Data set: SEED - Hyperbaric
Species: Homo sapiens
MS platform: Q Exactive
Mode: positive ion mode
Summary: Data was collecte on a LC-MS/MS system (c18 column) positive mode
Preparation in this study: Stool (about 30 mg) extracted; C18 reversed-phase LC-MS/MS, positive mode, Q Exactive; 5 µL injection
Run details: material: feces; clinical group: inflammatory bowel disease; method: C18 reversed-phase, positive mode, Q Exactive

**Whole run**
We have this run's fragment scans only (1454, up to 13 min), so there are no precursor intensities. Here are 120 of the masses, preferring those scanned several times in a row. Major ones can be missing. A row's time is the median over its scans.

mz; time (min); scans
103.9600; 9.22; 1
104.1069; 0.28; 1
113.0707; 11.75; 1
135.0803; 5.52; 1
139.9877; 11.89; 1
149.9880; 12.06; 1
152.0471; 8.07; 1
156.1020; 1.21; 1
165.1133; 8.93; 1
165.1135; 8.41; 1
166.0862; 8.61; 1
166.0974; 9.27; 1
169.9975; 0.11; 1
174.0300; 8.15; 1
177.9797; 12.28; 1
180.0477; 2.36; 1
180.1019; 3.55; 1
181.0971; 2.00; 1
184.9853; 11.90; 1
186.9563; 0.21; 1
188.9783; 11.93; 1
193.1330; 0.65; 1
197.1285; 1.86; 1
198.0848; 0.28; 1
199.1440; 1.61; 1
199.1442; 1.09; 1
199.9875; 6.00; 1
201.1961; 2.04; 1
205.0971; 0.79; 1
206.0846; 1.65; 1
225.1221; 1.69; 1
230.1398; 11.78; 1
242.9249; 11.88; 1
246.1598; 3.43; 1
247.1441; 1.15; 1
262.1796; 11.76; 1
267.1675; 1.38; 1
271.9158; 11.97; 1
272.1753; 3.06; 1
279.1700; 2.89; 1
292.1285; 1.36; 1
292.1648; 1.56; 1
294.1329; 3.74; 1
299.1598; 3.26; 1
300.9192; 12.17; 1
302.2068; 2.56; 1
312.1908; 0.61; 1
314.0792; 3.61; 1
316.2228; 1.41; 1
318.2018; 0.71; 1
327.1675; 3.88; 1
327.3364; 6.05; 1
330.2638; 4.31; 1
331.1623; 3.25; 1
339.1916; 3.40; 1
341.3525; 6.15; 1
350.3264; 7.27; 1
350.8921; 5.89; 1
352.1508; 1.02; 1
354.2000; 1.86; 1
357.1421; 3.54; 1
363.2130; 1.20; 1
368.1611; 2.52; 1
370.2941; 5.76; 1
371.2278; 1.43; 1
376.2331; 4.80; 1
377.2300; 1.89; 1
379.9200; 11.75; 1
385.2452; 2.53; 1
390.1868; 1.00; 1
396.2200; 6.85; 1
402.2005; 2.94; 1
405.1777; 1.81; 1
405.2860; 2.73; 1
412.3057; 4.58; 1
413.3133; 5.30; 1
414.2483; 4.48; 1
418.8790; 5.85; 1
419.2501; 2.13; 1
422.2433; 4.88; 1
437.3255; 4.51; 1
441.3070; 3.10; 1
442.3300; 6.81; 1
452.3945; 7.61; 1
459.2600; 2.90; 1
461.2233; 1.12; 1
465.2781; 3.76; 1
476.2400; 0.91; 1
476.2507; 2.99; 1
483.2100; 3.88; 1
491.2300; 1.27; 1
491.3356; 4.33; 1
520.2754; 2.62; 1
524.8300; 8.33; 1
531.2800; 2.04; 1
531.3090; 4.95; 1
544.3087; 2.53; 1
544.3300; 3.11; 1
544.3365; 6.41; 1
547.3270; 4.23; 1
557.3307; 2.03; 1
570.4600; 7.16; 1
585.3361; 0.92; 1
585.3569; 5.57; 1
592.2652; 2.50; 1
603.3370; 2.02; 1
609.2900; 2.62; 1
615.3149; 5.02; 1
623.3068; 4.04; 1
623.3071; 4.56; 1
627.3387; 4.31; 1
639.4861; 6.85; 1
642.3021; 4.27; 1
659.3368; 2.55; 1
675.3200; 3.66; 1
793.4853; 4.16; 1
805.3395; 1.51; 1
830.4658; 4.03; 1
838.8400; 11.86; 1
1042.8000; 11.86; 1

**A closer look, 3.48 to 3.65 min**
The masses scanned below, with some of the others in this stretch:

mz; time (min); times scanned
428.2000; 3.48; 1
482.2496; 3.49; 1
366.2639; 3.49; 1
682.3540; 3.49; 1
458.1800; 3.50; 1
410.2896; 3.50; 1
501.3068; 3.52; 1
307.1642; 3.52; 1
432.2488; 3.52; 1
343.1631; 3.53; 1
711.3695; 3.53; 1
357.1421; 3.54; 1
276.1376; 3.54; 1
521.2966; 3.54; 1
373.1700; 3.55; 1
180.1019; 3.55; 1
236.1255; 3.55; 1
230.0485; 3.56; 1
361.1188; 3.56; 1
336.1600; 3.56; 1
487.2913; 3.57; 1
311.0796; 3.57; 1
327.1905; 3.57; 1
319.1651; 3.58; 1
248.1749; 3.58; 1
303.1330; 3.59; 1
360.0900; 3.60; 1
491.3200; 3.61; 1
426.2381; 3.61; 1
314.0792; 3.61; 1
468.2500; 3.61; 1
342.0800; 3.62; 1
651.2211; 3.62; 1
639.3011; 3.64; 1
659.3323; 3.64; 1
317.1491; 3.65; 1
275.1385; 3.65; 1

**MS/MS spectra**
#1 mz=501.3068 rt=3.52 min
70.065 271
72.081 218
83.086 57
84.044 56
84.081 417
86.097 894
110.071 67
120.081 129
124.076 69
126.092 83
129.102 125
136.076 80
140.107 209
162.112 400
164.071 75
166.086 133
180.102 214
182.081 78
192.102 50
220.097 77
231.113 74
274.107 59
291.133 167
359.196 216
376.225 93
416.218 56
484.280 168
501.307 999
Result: Best ion formula, uncertain: C27H41N4O5+.
Peak assignments:
70.065 = C4H8N+
72.081 = C4H10N+
83.086 = C6H11+
84.044 = C4H6NO+
84.081 = C5H10N+
86.097 = C5H12N+
110.071 = C5H8N3+
120.081 = C8H10N+
124.076 = C7H10NO+
126.092 = C7H12NO+
129.102 = C6H13N2O+
136.076 = C8H10NO+
140.107 = C8H14NO+
162.112 = C7H16NO3+
164.071 = C9H10NO2+
166.086 = C9H12NO2+
180.102 = C10H14NO2+
182.081 = C9H12NO3+
192.102 = C11H14NO2+
220.097 = C12H14NO3+
231.113 = C13H15N2O2+
274.107 = C15H16NO4+
291.133 = C15H19N2O4+
359.196 = C20H27N2O4+
416.218 = C22H30N3O5+ (loss of C5H11N)
484.280 = C27H38N3O5+ (loss of NH3)
501.307 = C27H41N4O5+ (precursor)

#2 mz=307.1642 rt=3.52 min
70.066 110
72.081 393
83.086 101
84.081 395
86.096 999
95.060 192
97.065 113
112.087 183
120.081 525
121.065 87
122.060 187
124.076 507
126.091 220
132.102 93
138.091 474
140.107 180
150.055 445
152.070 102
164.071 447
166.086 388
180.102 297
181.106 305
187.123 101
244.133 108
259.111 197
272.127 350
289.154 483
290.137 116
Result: Best ion formula, uncertain: C16H23N2O4+.
Peak assignments:
70.066 = C4H8N+
72.081 = C4H10N+
83.086 = C6H11+
84.081 = C5H10N+
86.096 = C5H12N+
95.060 = C5H7N2+
97.065 = C6H9O+
120.081 = C8H10N+
121.065 = C8H9O+
122.060 = C7H8NO+
124.076 = C7H10NO+
126.091 = C7H12NO+
132.102 = C6H14NO2+
138.091 = C8H12NO+
140.107 = C8H14NO+
150.055 = C8H8NO2+
152.070 = C8H10NO2+
164.071 = C9H10NO2+
166.086 = C9H12NO2+
180.102 = C10H14NO2+
187.123 = C12H15N2+
244.133 = C15H18NO2+ (loss of CH5NO2)
272.127 = C16H18NO3+ (loss of H2O + NH3)
289.154 = C16H21N2O3+ (loss of H2O)
290.137 = C16H20NO4+ (loss of NH3)

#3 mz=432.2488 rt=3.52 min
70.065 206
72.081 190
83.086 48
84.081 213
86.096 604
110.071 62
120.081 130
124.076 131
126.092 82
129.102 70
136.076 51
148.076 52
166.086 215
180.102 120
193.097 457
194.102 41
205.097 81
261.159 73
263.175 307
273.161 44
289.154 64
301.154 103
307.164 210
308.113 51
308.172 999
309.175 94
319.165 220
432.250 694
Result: Best ion formula, uncertain: C23H34N3O5+. Another ion of the same compound would help confirm this.
Peak assignments:
70.065 = C4H8N+
72.081 = C4H10N+
83.086 = C6H11+
84.081 = C5H10N+
86.096 = C5H12N+
110.071 = C5H8N3+
120.081 = C8H10N+
124.076 = C7H10NO+
126.092 = C7H12NO+
129.102 = C6H13N2O+
136.076 = C8H10NO+
148.076 = C9H10NO+
166.086 = C9H12NO2+
180.102 = C10H14NO2+
193.097 = C10H13N2O2+
205.097 = C11H13N2O2+
261.159 = C15H21N2O2+
263.175 = C15H23N2O2+
273.161 = C16H21N2O2+
289.154 = C16H21N2O3+
301.154 = C17H21N2O3+
307.164 = C16H23N2O4+
308.172 = C16H24N2O4+•
319.165 = C17H23N2O4+
432.250 = C23H34N3O5+ (precursor)

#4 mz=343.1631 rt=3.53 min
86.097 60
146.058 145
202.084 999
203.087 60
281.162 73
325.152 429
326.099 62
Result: Mass differences fit H2O to 325.152. By mass alone: 86.097 C5H12N+. Ranked ion formulas (unconfirmed): C17H24N2NaO4+ 0.22. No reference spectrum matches.

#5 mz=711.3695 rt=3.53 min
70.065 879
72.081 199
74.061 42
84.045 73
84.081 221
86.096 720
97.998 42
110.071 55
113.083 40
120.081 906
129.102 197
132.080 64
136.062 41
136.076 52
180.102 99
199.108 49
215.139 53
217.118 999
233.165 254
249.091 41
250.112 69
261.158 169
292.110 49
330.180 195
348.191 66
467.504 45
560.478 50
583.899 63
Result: C36H51N6O9+; most likely C36H50N6O9 as [M+H]+. No structure assigned. Likely class: Polypeptides.
Peak assignments:
70.065 = C4H8N+
72.081 = C4H10N+
74.061 = C3H8NO+
84.045 = C4H6NO+
84.081 = C5H10N+
86.096 = C5H12N+
110.071 = C5H8N3+
120.081 = C8H10N+
129.102 = C6H13N2O+
132.080 = C9H10N+
136.062 = C5H6N5+
136.076 = C8H10NO+
180.102 = C10H14NO2+
199.108 = C9H15N2O3+
215.139 = C10H19N2O3+
217.118 = C9H17N2O4+
233.165 = C14H21N2O+
249.091 = C17H13O2+
261.158 = C13H19N5O+•
292.110 = C5H18N5O9+
330.180 = C18H24N3O3+

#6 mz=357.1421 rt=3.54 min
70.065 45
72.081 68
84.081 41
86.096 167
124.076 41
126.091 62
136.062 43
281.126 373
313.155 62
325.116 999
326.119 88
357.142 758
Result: C17H22N2NaO5+; most likely C17H22N2O5 as [M+Na]+. No structure assigned. Another ion of the same compound would help confirm this.
Peak assignments:
70.065 = C4H8N+
72.081 = C4H10N+
84.081 = C5H10N+
86.096 = C5H12N+
124.076 = C7H10NO+
126.091 = C7H12NO+
281.126 = C15H18N2NaO2+ (loss of C2H4O3)
325.116 = C16H18N2NaO4+ (loss of CH4O)
357.142 = C17H22N2NaO5+ (precursor)

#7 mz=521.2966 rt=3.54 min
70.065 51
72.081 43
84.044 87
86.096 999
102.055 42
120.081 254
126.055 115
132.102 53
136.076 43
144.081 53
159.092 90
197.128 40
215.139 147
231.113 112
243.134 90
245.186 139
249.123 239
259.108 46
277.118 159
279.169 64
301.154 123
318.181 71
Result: C26H41N4O7+; most likely C26H40N4O7 as [M+H]+. No structure assigned.
Peak assignments:
70.065 = C4H8N+
72.081 = C4H10N+
84.044 = C4H6NO+
86.096 = C5H12N+
102.055 = C4H8NO2+
120.081 = C8H10N+
126.055 = C6H8NO2+
132.102 = C6H14NO2+
136.076 = C8H10NO+
144.081 = C10H10N+
159.092 = C10H11N2+
197.128 = C10H17N2O2+
215.139 = C10H19N2O3+
231.113 = C13H15N2O2+
243.134 = C11H19N2O4+
245.186 = C12H25N2O3+
249.123 = C13H17N2O3+
259.108 = C14H15N2O3+
277.118 = C14H17N2O4+
279.169 = C15H23N2O3+
301.154 = C17H21N2O3+
318.181 = C17H24N3O3+

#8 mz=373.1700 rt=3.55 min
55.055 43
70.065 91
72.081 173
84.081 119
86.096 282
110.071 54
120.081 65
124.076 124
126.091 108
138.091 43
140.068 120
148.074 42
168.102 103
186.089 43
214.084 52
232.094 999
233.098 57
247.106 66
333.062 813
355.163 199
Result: By mass alone: 126.091 C7H12NO+, 124.076 C7H10NO+, 120.081 C8H10N+, 110.071 C5H8N3+, 86.096 C5H12N+, 84.081 C5H10N+, 72.081 C4H10N+, 70.065 C4H8N+. Possible markers: 86.096 (leucine or isoleucine immonium). No formula scored well. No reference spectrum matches.

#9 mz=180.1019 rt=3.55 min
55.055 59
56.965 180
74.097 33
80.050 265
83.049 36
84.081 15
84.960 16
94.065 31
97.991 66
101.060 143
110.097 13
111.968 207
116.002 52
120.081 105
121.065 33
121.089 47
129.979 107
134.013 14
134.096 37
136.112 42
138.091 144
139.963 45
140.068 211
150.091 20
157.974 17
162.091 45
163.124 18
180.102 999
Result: Composition C10H14NO2+; not identified further. This scan alone may not settle the call.
Peak assignments:
55.055 = C4H7+
80.050 = C5H6N+
83.049 = C5H7O+ (loss of C5H7NO)
84.081 = C5H10N+ (loss of C5H4O2)
94.065 = C6H8N+ (loss of C4H6O2)
101.060 = C5H9O2+ (loss of C5H5N)
110.097 = C7H12N+ (loss of C3H2O2)
120.081 = C8H10N+ (loss of C2H4O2)
121.065 = C8H9O+ (loss of C2H5NO)
121.089 = C8H11N+•
134.096 = C9H12N+ (loss of CH2O2)
136.112 = C9H14N+ (loss of CO2)
138.091 = C8H12NO+ (loss of C2H2O)
150.091 = C9H12NO+ (loss of CH2O)
162.091 = C10H12NO+ (loss of H2O)
180.102 = C10H14NO2+ (precursor)

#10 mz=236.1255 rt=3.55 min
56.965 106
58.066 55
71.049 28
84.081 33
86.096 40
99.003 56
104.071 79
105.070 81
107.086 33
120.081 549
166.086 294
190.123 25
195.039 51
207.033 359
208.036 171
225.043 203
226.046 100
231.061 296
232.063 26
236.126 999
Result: By mass alone: 107.086 C8H11+, 104.071 C4H10NO2+, 86.096 C5H12N+, 84.081 C5H10N+, 71.049 C4H7O+, 58.066 C3H8N+. No formula scored well. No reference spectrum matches.

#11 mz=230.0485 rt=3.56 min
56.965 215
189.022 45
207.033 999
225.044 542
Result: Likely siloxane background ion.

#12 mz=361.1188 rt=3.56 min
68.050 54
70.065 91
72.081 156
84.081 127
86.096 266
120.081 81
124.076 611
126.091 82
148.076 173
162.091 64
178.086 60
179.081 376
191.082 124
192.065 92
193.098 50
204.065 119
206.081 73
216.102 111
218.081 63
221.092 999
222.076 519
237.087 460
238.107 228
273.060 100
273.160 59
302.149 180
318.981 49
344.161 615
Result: By mass alone: 126.091 C7H12NO+, 124.076 C7H10NO+, 120.081 C8H10N+, 86.096 C5H12N+, 84.081 C5H10N+, 72.081 C4H10N+, 70.065 C4H8N+, 68.050 C4H6N+. Possible markers: 86.096 (leucine or isoleucine immonium). No formula scored well. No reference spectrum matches.

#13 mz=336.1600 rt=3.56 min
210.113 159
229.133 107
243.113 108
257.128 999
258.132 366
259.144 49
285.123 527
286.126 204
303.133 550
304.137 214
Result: Likely metal adduct ion.

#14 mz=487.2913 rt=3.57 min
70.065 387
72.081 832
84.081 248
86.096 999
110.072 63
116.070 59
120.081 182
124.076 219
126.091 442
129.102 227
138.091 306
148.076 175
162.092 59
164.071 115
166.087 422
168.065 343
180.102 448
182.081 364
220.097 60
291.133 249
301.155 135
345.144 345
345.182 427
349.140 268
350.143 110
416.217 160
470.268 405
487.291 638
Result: Best ion formula, uncertain: C26H39N4O5+.
Peak assignments:
70.065 = C4H8N+
72.081 = C4H10N+
84.081 = C5H10N+
86.096 = C5H12N+
110.072 = C5H8N3+
116.070 = C5H10NO2+
120.081 = C8H10N+
124.076 = C7H10NO+
126.091 = C7H12NO+
129.102 = C6H13N2O+
138.091 = C8H12NO+
148.076 = C9H10NO+
162.092 = C10H12NO+
164.071 = C9H10NO2+
166.087 = C9H12NO2+
168.065 = C8H10NO3+
180.102 = C10H14NO2+
182.081 = C9H12NO3+
220.097 = C12H14NO3+
291.133 = C15H19N2O4+
301.155 = C17H21N2O3+
345.144 = C18H21N2O5+
345.182 = C19H25N2O4+
416.217 = C22H30N3O5+ (loss of C4H9N)
487.291 = C26H39N4O5+ (precursor)

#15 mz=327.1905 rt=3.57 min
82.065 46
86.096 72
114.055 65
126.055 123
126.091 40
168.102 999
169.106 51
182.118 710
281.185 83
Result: C16H27N2O5+; most likely C16H26N2O5 as [M+H]+. No structure assigned.
Peak assignments:
82.065 = C5H8N+
86.096 = C5H12N+
114.055 = C5H8NO2+
126.055 = C6H8NO2+
126.091 = C7H12NO+
168.102 = C9H14NO2+
182.118 = C10H16NO2+
281.185 = C15H25N2O3+ (loss of CH2O2)

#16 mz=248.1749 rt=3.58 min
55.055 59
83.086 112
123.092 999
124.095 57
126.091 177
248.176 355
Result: By mass alone: 126.091 C7H12NO+, 123.092 C7H11N2+, 83.086 C6H11+, 55.055 C4H7+. Ranked ion formulas (unconfirmed): C14H22N3O+ 0.32. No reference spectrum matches.

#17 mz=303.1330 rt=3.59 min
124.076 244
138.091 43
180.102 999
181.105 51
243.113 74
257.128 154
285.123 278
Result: Composition C16H19N2O4+; not identified further.
Peak assignments:
124.076 = C7H10NO+
138.091 = C8H12NO+
180.102 = C10H14NO2+
243.113 = C14H15N2O2+ (loss of C2H4O2)
257.128 = C15H17N2O2+ (loss of CH2O2)
285.123 = C16H17N2O3+ (loss of H2O)

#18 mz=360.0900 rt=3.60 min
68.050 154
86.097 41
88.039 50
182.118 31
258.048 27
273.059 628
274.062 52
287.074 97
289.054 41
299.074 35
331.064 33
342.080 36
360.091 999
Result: C18H16ClFN3O2+; most likely C18H15ClFN3O2 as [M+H]+. No structure assigned.
Peak assignments:
68.050 = C4H6N+
88.039 = C3H6NO2+
258.048 = C15H10ClFN+
273.059 = C15H11ClFN2+ (loss of C3H5NO2)
287.074 = C16H13ClFN2+ (loss of C2H3NO2)
299.074 = C17H13ClFN2+ (loss of CH3NO2)
331.064 = C17H13ClFN2O2+ (loss of CH3N)
342.080 = C18H14ClFN3O+ (loss of H2O)
360.091 = C18H16ClFN3O2+ (precursor)

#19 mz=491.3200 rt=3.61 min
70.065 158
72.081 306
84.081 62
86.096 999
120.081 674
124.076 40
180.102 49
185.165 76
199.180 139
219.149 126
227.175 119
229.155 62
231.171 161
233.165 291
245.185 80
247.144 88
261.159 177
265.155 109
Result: C26H43N4O5+; most likely C26H42N4O5 as [M+H]+. No structure assigned. Likely class: Polypeptides.
Peak assignments:
70.065 = C4H8N+
72.081 = C4H10N+
84.081 = C5H10N+
86.096 = C5H12N+
120.081 = C8H10N+
124.076 = C7H10NO+
180.102 = C10H14NO2+
185.165 = C10H21N2O+
199.180 = C11H23N2O+
219.149 = C13H19N2O+
227.175 = C12H23N2O2+
229.155 = C11H21N2O3+
231.171 = C11H23N2O3+
233.165 = C14H21N2O+
245.185 = C12H25N2O3+
247.144 = C14H19N2O2+
261.159 = C15H21N2O2+
265.155 = C14H21N2O3+

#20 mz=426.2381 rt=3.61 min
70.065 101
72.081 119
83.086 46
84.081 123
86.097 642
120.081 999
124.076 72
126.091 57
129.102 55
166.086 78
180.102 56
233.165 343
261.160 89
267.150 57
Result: C24H32N3O4+; most likely C24H31N3O4 as [M+H]+. No structure assigned.
Peak assignments:
70.065 = C4H8N+
72.081 = C4H10N+
83.086 = C6H11+
84.081 = C5H10N+
86.097 = C5H12N+
120.081 = C8H10N+
124.076 = C7H10NO+
126.091 = C7H12NO+
129.102 = C6H13N2O+
166.086 = C9H12NO2+
180.102 = C10H14NO2+
233.165 = C14H21N2O+
261.160 = C15H21N2O2+
267.150 = C17H19N2O+
Ranked candidates for C24H31N3O4 [M+H]+:
Phe-Leu-Phe, CC(C)CC(NC(=O)C(N)Cc1ccccc1)C(=O)NC(Cc1ccccc1)C(=O)O, p=25%
Leu-Phe-Phe, CC(C)CC(N)C(=O)NC(Cc1ccccc1)C(=O)NC(Cc1ccccc1)C(=O)O, p=14%
Phe-Phe-Leu, CC(C)CC(NC(=O)C(Cc1ccccc1)NC(=O)C(N)Cc1ccccc1)C(=O)O, p=4%
Phe-Ile-Phe, CCC(C)C(NC(=O)C(N)Cc1ccccc1)C(=O)NC(Cc1ccccc1)C(=O)O, p=3%
not listed, p=54%

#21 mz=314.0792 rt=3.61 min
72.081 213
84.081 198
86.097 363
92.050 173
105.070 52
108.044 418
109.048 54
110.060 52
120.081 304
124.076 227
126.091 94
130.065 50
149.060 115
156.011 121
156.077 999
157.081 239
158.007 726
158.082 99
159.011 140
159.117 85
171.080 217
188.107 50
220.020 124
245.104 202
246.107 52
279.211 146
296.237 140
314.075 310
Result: By mass alone: 159.117 C12H15+, 156.077 C6H10N3O2+, 130.065 C9H8N+, 126.091 C7H12NO+, 124.076 C7H10NO+, 120.081 C8H10N+, 110.060 C6H8NO+, 108.044 C6H6NO+, 105.070 C8H9+, 92.050 C6H6N+, 86.097 C5H12N+, 84.081 C5H10N+, 72.081 C4H10N+. Possible markers: 120.081 (phenylalanine immonium), 86.097 (leucine or isoleucine immonium), 84.081 (lysine or pipecolate immonium). No formula scored well. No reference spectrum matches.

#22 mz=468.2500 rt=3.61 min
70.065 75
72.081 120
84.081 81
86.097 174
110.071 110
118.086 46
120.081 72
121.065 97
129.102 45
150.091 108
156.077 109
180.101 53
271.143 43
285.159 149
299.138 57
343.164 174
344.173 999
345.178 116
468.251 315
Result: Best ion formula, uncertain: C26H34N3O5+. The call may need more than this one scan.
Peak assignments:
70.065 = C4H8N+
72.081 = C4H10N+
84.081 = C5H10N+
86.097 = C5H12N+
110.071 = C5H8N3+
118.086 = C5H12NO2+
120.081 = C8H10N+
121.065 = C8H9O+
129.102 = C6H13N2O+
150.091 = C9H12NO+
156.077 = C6H10N3O2+
180.101 = C10H14NO2+
271.143 = C16H19N2O2+
285.159 = C17H21N2O2+
299.138 = C17H19N2O3+
343.164 = C19H23N2O4+
344.173 = C19H24N2O4+•
468.251 = C26H34N3O5+ (precursor)

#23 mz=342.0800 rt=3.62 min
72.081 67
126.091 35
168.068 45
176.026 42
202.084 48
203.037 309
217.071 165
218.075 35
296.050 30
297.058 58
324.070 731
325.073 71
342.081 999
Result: Tentative: alpha-Hydroxymidazolam (C18H13ClFN3O, [M+H]+), N1=C(c2ccccc2F)c2cc(Cl)ccc2-n2c(cnc2CO)C1, or a close isomer.
Peak assignments:
203.037 = C11H8ClN2+
297.058 = C17H11ClFN2+ (loss of CH3NO)
324.070 = C18H12ClFN3+ (loss of H2O)
342.081 = C18H14ClFN3O+ (precursor)

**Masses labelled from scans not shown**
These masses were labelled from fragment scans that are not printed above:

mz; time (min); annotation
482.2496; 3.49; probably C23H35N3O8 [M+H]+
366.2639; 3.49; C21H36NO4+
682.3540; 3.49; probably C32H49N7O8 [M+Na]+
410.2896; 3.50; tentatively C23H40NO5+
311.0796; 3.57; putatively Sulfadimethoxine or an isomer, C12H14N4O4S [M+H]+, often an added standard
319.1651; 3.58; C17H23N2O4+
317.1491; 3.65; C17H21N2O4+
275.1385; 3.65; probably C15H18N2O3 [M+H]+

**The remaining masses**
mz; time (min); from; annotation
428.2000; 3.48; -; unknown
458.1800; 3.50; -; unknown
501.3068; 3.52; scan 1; tentatively C27H41N4O5+
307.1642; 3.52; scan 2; tentatively C16H23N2O4+
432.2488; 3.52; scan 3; tentatively C23H34N3O5+
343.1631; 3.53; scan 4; unknown
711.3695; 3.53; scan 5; probably C36H50N6O9 [M+H]+
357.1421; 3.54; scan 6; probably C17H22N2O5 [M+Na]+
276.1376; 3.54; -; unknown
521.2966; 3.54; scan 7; probably C26H40N4O7 [M+H]+
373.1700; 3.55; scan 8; unknown
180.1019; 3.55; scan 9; probably C10H14NO2+
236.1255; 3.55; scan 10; unknown
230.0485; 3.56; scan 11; probably a siloxane background ion
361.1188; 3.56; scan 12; unknown
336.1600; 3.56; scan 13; probably a metal adduct ion
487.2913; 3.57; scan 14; tentatively C26H39N4O5+
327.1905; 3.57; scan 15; probably C16H26N2O5 [M+H]+
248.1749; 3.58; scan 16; unknown
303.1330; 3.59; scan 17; C16H19N2O4+
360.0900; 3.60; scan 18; probably C18H15ClFN3O2 [M+H]+
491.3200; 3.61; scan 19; probably C26H42N4O5 [M+H]+
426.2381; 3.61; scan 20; probably C24H31N3O4 [M+H]+
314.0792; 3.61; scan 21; unknown
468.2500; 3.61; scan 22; tentatively C26H34N3O5+
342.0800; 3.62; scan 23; tentatively alpha-Hydroxymidazolam or an isomer, C18H13ClFN3O [M+H]+
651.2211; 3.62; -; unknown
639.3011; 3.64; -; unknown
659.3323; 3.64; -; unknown